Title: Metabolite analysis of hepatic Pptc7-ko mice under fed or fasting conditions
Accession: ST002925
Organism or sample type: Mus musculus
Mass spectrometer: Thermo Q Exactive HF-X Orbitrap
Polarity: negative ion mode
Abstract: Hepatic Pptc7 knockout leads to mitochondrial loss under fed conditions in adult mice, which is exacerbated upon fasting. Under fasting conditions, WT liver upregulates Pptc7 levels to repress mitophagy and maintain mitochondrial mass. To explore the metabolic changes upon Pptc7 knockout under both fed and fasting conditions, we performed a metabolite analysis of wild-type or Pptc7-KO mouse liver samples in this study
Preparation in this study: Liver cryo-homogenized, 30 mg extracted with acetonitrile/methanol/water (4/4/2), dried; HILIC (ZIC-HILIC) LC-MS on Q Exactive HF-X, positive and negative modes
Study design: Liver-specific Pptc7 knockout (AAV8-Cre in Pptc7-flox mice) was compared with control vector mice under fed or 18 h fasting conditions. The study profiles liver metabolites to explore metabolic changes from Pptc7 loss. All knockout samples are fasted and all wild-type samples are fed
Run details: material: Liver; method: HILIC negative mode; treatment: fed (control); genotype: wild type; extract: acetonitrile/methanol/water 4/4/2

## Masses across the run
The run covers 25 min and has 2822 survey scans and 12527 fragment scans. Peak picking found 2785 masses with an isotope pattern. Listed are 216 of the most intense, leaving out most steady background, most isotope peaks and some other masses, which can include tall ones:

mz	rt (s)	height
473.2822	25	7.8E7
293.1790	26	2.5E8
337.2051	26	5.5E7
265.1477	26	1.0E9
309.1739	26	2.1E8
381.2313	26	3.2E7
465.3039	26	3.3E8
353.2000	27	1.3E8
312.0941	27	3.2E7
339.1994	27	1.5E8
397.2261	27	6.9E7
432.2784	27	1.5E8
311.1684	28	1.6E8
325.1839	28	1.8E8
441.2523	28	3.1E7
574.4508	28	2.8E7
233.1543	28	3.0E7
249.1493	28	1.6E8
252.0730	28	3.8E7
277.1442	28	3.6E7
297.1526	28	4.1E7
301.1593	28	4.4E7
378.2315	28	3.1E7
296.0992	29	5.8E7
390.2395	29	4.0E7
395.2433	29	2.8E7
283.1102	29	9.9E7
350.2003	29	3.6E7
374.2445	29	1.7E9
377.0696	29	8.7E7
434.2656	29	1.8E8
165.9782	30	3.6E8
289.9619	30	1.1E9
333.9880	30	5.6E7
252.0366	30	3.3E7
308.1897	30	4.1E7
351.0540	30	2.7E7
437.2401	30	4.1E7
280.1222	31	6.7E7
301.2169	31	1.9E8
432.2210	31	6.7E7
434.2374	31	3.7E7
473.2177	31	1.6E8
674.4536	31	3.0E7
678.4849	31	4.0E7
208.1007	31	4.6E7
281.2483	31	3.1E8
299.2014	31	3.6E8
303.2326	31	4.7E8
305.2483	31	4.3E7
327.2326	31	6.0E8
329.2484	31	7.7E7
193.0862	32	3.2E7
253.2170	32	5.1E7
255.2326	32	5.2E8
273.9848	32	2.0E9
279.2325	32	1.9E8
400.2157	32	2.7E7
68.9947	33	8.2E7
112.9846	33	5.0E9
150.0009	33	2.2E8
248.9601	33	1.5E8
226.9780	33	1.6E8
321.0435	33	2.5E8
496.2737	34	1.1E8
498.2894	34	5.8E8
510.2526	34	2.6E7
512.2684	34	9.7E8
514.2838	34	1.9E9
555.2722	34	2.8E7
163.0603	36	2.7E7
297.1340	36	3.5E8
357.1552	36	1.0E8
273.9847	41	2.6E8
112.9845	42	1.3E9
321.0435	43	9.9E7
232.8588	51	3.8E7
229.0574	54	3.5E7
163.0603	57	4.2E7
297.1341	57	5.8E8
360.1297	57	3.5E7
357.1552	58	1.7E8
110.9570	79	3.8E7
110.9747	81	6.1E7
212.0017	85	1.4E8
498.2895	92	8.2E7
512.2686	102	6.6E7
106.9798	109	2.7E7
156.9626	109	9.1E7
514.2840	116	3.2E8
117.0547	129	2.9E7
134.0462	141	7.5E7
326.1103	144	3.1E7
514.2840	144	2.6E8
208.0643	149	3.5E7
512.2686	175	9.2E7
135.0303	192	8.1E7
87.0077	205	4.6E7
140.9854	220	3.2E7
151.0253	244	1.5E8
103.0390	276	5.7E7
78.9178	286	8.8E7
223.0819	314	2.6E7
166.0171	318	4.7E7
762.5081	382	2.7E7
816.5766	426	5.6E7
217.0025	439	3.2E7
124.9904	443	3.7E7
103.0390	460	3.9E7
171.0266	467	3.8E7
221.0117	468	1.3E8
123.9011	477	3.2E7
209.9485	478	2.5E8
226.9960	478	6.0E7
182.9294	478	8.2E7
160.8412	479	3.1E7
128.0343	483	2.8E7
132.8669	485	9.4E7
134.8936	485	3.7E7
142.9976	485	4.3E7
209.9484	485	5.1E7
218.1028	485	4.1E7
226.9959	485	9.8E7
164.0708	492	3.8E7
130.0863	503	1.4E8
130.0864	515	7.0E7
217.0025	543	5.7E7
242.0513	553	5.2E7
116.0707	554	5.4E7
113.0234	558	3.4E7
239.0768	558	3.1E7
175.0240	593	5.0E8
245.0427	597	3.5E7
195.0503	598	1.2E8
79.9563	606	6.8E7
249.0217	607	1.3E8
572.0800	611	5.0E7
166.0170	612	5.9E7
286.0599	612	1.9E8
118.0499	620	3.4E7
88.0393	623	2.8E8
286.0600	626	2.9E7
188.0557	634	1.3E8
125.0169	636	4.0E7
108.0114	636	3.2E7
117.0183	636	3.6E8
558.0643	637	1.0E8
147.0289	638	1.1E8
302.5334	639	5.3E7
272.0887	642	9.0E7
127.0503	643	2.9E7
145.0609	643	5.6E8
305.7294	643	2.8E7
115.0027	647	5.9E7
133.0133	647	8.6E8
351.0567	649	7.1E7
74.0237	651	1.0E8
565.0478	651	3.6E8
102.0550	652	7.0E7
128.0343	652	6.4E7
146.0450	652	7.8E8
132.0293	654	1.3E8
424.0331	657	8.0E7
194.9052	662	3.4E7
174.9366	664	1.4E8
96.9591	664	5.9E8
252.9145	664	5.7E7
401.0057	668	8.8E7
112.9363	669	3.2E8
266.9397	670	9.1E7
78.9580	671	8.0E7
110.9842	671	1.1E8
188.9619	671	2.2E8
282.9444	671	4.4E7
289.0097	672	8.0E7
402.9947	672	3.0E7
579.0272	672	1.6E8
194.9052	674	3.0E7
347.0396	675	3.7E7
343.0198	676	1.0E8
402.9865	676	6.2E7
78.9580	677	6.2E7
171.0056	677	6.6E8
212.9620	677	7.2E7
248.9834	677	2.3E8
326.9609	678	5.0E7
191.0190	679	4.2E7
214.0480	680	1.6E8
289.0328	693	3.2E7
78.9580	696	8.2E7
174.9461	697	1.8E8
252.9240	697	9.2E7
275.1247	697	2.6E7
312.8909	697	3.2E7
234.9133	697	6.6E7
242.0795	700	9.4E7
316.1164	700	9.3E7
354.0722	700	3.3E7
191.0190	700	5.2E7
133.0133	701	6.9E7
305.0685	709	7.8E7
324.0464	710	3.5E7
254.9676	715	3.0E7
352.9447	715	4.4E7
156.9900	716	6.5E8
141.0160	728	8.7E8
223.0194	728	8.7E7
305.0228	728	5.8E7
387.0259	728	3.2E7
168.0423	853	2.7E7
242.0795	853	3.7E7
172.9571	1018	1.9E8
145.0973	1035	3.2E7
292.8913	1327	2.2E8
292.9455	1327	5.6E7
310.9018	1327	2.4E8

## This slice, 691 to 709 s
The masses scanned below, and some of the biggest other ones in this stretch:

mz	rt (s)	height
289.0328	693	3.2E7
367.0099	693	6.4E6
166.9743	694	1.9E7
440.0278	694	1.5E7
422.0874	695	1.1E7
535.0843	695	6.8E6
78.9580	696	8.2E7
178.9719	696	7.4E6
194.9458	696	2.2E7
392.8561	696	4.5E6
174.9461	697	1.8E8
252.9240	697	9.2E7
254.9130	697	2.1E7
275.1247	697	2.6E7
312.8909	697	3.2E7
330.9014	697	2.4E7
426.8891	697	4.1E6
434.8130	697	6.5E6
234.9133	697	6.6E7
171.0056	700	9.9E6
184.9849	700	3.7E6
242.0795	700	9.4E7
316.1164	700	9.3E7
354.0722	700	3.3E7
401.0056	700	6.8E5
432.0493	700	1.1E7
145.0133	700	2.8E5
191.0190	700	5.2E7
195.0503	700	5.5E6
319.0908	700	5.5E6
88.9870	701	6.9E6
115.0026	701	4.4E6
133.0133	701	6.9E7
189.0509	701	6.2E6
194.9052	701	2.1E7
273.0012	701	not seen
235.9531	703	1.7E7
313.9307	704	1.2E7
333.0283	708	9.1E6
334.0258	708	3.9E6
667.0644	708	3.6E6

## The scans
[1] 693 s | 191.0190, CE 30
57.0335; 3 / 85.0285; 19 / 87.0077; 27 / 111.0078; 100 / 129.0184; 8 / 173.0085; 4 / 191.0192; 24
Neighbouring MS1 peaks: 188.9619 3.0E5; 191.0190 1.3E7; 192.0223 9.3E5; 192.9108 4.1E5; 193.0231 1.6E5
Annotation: Neutral formula C6H8O7 ([M-H]-); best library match Citric acid, SMILES O=C(O)CC(O)(CC(=O)O)C(=O)O. Belongs to Organic acids and derivatives / Carboxylic acids and derivatives.
Peaks:
  57.0335 C3H5O-
  85.0285 C4H5O2-
  87.0077 C3H3O3-
  111.0078 C5H3O3- (CH4O4 lost)
  129.0184 C5H5O4- (CH2O3 lost)
  173.0085 C6H5O6- (H2O lost)
  191.0192 C6H7O7- precursor

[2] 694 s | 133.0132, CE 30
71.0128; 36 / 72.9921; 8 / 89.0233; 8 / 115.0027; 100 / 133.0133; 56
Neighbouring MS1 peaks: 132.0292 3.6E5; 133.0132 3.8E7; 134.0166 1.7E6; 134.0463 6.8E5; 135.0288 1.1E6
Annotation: [M-H]-, C4H6O5, O=C(O)CC(O)C(=O)O, Malic acid [level 2]. Compound class: Organic acids and derivatives > Hydroxy acids and derivatives.
Peaks:
  71.0128 C3H3O2- (CH2O3 lost)
  72.9921 C2HO3- (C2H4O2 lost)
  89.0233 C3H5O3- (CO2 lost)
  115.0027 C4H3O4- (H2O lost)
  133.0133 C4H5O5- precursor

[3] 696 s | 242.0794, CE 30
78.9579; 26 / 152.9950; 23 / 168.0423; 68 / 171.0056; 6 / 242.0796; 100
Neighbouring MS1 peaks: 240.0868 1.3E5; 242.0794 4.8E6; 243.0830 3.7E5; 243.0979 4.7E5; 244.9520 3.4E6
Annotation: Ion formula C7H17NO6P-; adduct and structure open. Confidence 1.00.
Peaks:
  78.9579 O3P-
  152.9950 C3H6O5P- (C4H11NO lost)
  168.0423 C4H11NO4P- (C3H6O2 lost)
  171.0056 C3H8O6P- (C4H9N lost)
  242.0796 C7H17NO6P- precursor

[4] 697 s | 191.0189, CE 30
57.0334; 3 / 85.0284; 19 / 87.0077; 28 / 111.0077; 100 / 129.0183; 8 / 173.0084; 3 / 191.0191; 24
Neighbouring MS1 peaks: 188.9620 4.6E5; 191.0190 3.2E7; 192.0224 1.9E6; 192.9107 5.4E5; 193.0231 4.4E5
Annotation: Level 2: Citric acid | C6H8O7 | [M-H]- | O=C(O)CC(O)(CC(=O)O)C(=O)O. Class: Organic acids and derivatives / Carboxylic acids and derivatives.
Peaks:
  57.0334 C3H5O-
  85.0284 C4H5O2-
  87.0077 C3H3O3-
  111.0077 C5H3O3- (CH4O4 lost)
  129.0183 C5H5O4- (CH2O3 lost)
  173.0084 C6H5O6- (H2O lost)
  191.0191 C6H7O7- precursor

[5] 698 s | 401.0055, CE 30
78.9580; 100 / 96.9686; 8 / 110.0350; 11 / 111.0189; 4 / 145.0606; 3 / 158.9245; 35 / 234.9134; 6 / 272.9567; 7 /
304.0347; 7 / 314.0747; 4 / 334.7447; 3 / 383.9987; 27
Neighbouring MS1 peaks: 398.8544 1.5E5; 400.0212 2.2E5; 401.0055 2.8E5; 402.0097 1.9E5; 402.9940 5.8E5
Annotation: Likely inorganic or metal-containing ion. This scan alone may not settle the call. Confidence 0.78.

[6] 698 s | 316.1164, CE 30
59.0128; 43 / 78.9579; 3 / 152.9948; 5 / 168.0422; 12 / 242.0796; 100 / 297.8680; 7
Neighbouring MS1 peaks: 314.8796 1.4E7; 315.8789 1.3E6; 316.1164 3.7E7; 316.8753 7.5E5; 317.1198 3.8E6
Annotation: C8H20NO6P, seen as [M+CH3COO]-; assigned to Glycero-3-phosphocholine, C[N+](C)(C)CCOP(=O)([O-])OCC(O)CO. Confidence 0.97. Likely class: Glycerophospholipids.
Peaks:
  59.0128 C2H3O2-
  152.9948 C3H6O5P- glycerophosphate minus water
  168.0422 C4H11NO4P-
  242.0796 C7H17NO6P- (piece *[N+](C)(C)CCOP(=O)([O-])OCC(O)CO)
Possible structures for C8H20NO6P [M+CH3COO]- (probability):
  97% Glycero-3-phosphocholine, C[N+](C)(C)CCOP(=O)([O-])OCC(O)CO
  3% something else

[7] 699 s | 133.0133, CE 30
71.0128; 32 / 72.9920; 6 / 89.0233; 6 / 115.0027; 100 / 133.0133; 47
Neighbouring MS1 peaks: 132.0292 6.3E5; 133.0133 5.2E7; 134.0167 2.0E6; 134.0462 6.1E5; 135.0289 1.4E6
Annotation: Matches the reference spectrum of Malic acid. Formula C4H6O5, ion [M-H]-, structure O=C(O)CC(O)C(=O)O. Class: Organic acids and derivatives > Hydroxy acids and derivatives.
Peaks:
  71.0128 C3H3O2- (CH2O3 lost)
  72.9920 C2HO3- (C2H4O2 lost)
  89.0233 C3H5O3- (CO2 lost)
  115.0027 C4H3O4- (H2O lost)
  133.0133 C4H5O5- precursor

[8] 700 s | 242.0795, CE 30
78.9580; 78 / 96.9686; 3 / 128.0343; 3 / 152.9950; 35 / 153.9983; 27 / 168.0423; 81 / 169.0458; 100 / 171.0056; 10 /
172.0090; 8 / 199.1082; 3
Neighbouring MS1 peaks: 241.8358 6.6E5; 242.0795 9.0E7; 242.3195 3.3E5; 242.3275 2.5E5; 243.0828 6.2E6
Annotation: Appears at about the same time as scan 6, whose fragments include this mass, so it may be a piece formed before the scan. From this scan alone: Ion formula C7H17NO6P-; adduct and structure open. Confidence 0.98.
Peaks:
  78.9580 O3P-
  152.9950 C3H6O5P- (C4H11NO lost)
  168.0423 C4H11NO4P- (C3H6O2 lost)
  171.0056 C3H8O6P- (C4H9N lost)

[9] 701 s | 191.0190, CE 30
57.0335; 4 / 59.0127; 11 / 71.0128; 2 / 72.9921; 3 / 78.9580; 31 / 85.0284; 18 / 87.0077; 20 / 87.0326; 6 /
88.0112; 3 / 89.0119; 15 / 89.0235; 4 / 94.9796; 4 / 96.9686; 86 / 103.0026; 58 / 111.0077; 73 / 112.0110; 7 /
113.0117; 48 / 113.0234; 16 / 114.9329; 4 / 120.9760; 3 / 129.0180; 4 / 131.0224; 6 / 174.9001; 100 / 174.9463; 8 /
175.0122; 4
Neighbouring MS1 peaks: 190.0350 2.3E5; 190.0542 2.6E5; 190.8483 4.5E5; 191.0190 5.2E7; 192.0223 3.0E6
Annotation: Ion formula C6H7O7-; adduct and structure open. Some main peaks are unassigned, so the spectrum may be mixed.

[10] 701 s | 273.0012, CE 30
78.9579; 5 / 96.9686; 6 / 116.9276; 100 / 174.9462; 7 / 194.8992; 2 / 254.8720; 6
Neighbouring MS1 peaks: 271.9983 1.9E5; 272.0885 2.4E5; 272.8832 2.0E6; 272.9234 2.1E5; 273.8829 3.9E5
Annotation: C6H10O10P-; most likely C6H11O10P as [M-H]-. No structure assigned. Some main peaks are unassigned, so the spectrum may be mixed.

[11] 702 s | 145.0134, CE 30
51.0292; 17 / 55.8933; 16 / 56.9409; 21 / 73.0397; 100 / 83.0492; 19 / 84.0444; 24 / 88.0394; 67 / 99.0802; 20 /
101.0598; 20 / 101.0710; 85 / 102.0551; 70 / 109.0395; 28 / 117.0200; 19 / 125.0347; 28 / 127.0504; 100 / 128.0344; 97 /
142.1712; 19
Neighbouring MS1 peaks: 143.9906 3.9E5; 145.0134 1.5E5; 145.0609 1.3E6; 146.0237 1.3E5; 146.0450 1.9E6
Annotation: Tentative composition C5H5O5-. This ion alone may not settle the call. Some main peaks are unassigned, so the spectrum may be mixed. The spectrum may be mixed.

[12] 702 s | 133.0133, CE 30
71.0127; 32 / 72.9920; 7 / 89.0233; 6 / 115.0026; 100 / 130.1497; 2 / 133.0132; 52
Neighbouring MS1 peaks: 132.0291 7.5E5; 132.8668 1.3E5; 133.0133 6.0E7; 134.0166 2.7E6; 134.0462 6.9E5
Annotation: Tentatively Malic acid, O=C(O)CC(O)C(=O)O (C4H6O5, [M-H]-). Confidence 0.55. Likely class: Hydroxy acids and derivatives.
Peaks:
  71.0127 C3H3O2- (CH2O3 lost)
  72.9920 C2HO3- (C2H4O2 lost)
  89.0233 C3H5O3- (CO2 lost)
  115.0026 C4H3O4- (H2O lost)
  133.0132 C4H5O5- precursor
Possible structures for C4H6O5 [M-H]- (probability):
  55% Malic acid, O=C(O)CC(O)C(=O)O
  3% 2,3-dihydroxy-4-oxobutanoic acid, O=CC(O)C(O)C(=O)O
  42% something else

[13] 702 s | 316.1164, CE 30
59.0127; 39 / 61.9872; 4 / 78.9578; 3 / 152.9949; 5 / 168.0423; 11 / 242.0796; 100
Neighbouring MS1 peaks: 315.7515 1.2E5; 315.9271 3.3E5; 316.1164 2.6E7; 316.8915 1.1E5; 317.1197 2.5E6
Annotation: C8H20NO6P, seen as [M+CH3COO]-; assigned to Glycero-3-phosphocholine, C[N+](C)(C)CCOP(=O)([O-])OCC(O)CO. Confidence 0.98. Likely class: Glycerophospholipids.
Peaks:
  59.0127 C2H3O2-
  152.9949 C3H6O5P- glycerophosphate minus water
  168.0423 C4H11NO4P-
  242.0796 C7H17NO6P- (piece *[N+](C)(C)CCOP(=O)([O-])OCC(O)CO)
Possible structures for C8H20NO6P [M+CH3COO]- (probability):
  98% Glycero-3-phosphocholine, C[N+](C)(C)CCOP(=O)([O-])OCC(O)CO
  2% something else

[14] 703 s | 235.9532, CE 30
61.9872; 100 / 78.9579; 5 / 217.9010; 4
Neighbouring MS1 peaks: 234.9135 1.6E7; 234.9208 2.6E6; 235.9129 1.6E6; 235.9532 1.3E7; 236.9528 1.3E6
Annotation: Likely inorganic or metal-containing ion. This scan alone may not settle the call. Confidence 0.78.

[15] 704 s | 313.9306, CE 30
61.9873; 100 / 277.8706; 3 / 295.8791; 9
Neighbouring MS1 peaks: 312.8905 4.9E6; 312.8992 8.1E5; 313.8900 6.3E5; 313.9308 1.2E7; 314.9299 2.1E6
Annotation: Likely inorganic or metal-containing ion. Confidence 0.80.

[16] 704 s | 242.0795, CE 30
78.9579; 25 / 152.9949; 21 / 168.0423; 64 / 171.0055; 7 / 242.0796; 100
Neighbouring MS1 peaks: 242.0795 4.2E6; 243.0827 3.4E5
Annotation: Elutes with scan 6, whose fragments include this mass, so it may be a piece formed before the scan. Without that clue: Ion formula C7H17NO6P-; adduct and structure open. Confidence 1.00.
Peaks:
  78.9579 O3P-
  152.9949 C3H6O5P- (C4H11NO lost)
  168.0423 C4H11NO4P- (C3H6O2 lost)
  171.0055 C3H8O6P- (C4H9N lost)
  242.0796 C7H17NO6P- precursor

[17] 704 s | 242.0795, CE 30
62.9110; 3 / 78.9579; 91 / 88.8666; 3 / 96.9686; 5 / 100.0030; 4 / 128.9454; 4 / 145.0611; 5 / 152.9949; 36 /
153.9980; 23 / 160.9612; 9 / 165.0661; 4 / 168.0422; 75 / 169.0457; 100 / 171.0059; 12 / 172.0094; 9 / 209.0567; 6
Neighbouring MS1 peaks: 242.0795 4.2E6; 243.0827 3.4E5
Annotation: Elutes with scan 6, which has this ion among its fragments, so it may be a piece broken off in the ion source. Without that clue: Ion formula C7H17NO6P-; adduct and structure open. Confidence 0.98.
Peaks:
  78.9579 O3P-
  96.9686 H2O4P-
  100.0030 C3H2NO3-
  152.9949 C3H6O5P- (C4H11NO lost)
  165.0661 C6H14O3P- (CH3NO3 lost)
  168.0422 C4H11NO4P- (C3H6O2 lost)
  171.0059 C3H8O6P- (C4H9N lost)

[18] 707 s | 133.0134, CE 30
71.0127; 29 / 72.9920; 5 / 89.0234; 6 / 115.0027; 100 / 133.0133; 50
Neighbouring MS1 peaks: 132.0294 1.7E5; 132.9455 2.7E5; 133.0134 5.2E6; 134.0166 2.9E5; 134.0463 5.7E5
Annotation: Ion formula C4H5O5-; adduct and structure open. Confidence 0.92.
Peaks:
  71.0127 C3H3O2- (CH2O3 lost)
  72.9920 C2HO3- (C2H4O2 lost)
  89.0234 C3H5O3- (CO2 lost)
  115.0027 C4H3O4- (H2O lost)
  133.0133 C4H5O5- precursor

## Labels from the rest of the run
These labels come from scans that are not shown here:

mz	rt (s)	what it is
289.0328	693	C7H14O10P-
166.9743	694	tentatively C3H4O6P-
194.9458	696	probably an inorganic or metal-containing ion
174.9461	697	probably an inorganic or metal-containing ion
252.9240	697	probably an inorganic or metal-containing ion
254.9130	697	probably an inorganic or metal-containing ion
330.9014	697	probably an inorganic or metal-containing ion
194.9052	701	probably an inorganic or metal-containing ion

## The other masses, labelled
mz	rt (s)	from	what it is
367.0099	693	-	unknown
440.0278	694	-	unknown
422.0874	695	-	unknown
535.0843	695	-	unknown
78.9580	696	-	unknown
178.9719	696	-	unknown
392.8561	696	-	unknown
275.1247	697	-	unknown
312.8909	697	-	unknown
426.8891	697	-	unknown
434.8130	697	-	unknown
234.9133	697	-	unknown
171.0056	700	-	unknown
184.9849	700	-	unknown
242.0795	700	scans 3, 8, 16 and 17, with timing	C7H17NO6P-, probably an in-source fragment of the molecule that gives 316.1164 (Glycero-3-phosphocholine)
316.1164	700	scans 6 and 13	Glycero-3-phosphocholine, C8H20NO6P [M+CH3COO]-
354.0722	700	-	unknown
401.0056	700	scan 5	probably an inorganic or metal-containing ion
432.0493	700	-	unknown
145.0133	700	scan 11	tentatively C5H5O5- (the spectrum may be mixed)
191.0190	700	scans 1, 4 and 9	putatively Citric acid, C6H8O7 [M-H]-
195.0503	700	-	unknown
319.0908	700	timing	probably [M+NO3]- of the molecule that gives 316.1164 (Glycero-3-phosphocholine)
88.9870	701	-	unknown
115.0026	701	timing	probably [M-H-H2O]- of the molecule that gives 133.0133 (putatively Malic acid)
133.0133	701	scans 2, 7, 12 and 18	putatively Malic acid, C4H6O5 [M-H]-
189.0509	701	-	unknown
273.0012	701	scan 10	probably C6H11O10P [M-H]- (the spectrum may be mixed) (not in the survey scan, so doubtful)
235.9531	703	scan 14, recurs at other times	probably an inorganic or metal-containing ion (perhaps background, or a peak's tail)
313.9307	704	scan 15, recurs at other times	probably an inorganic or metal-containing ion (perhaps background, or a peak's tail)
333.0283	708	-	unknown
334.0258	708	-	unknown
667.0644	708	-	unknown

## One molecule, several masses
- At 700 s, 3 masses probably come from one molecule, Glycero-3-phosphocholine (C8H20NO6P): 316.1164 [M+CH3COO]-, 319.0908 [M+NO3]- and 242.0795 fragment.
- At 701 s, 2 masses probably come from one molecule, putatively Malic acid (C4H6O5): 133.0133 [M-H]- and 115.0026 [M-H-H2O]-.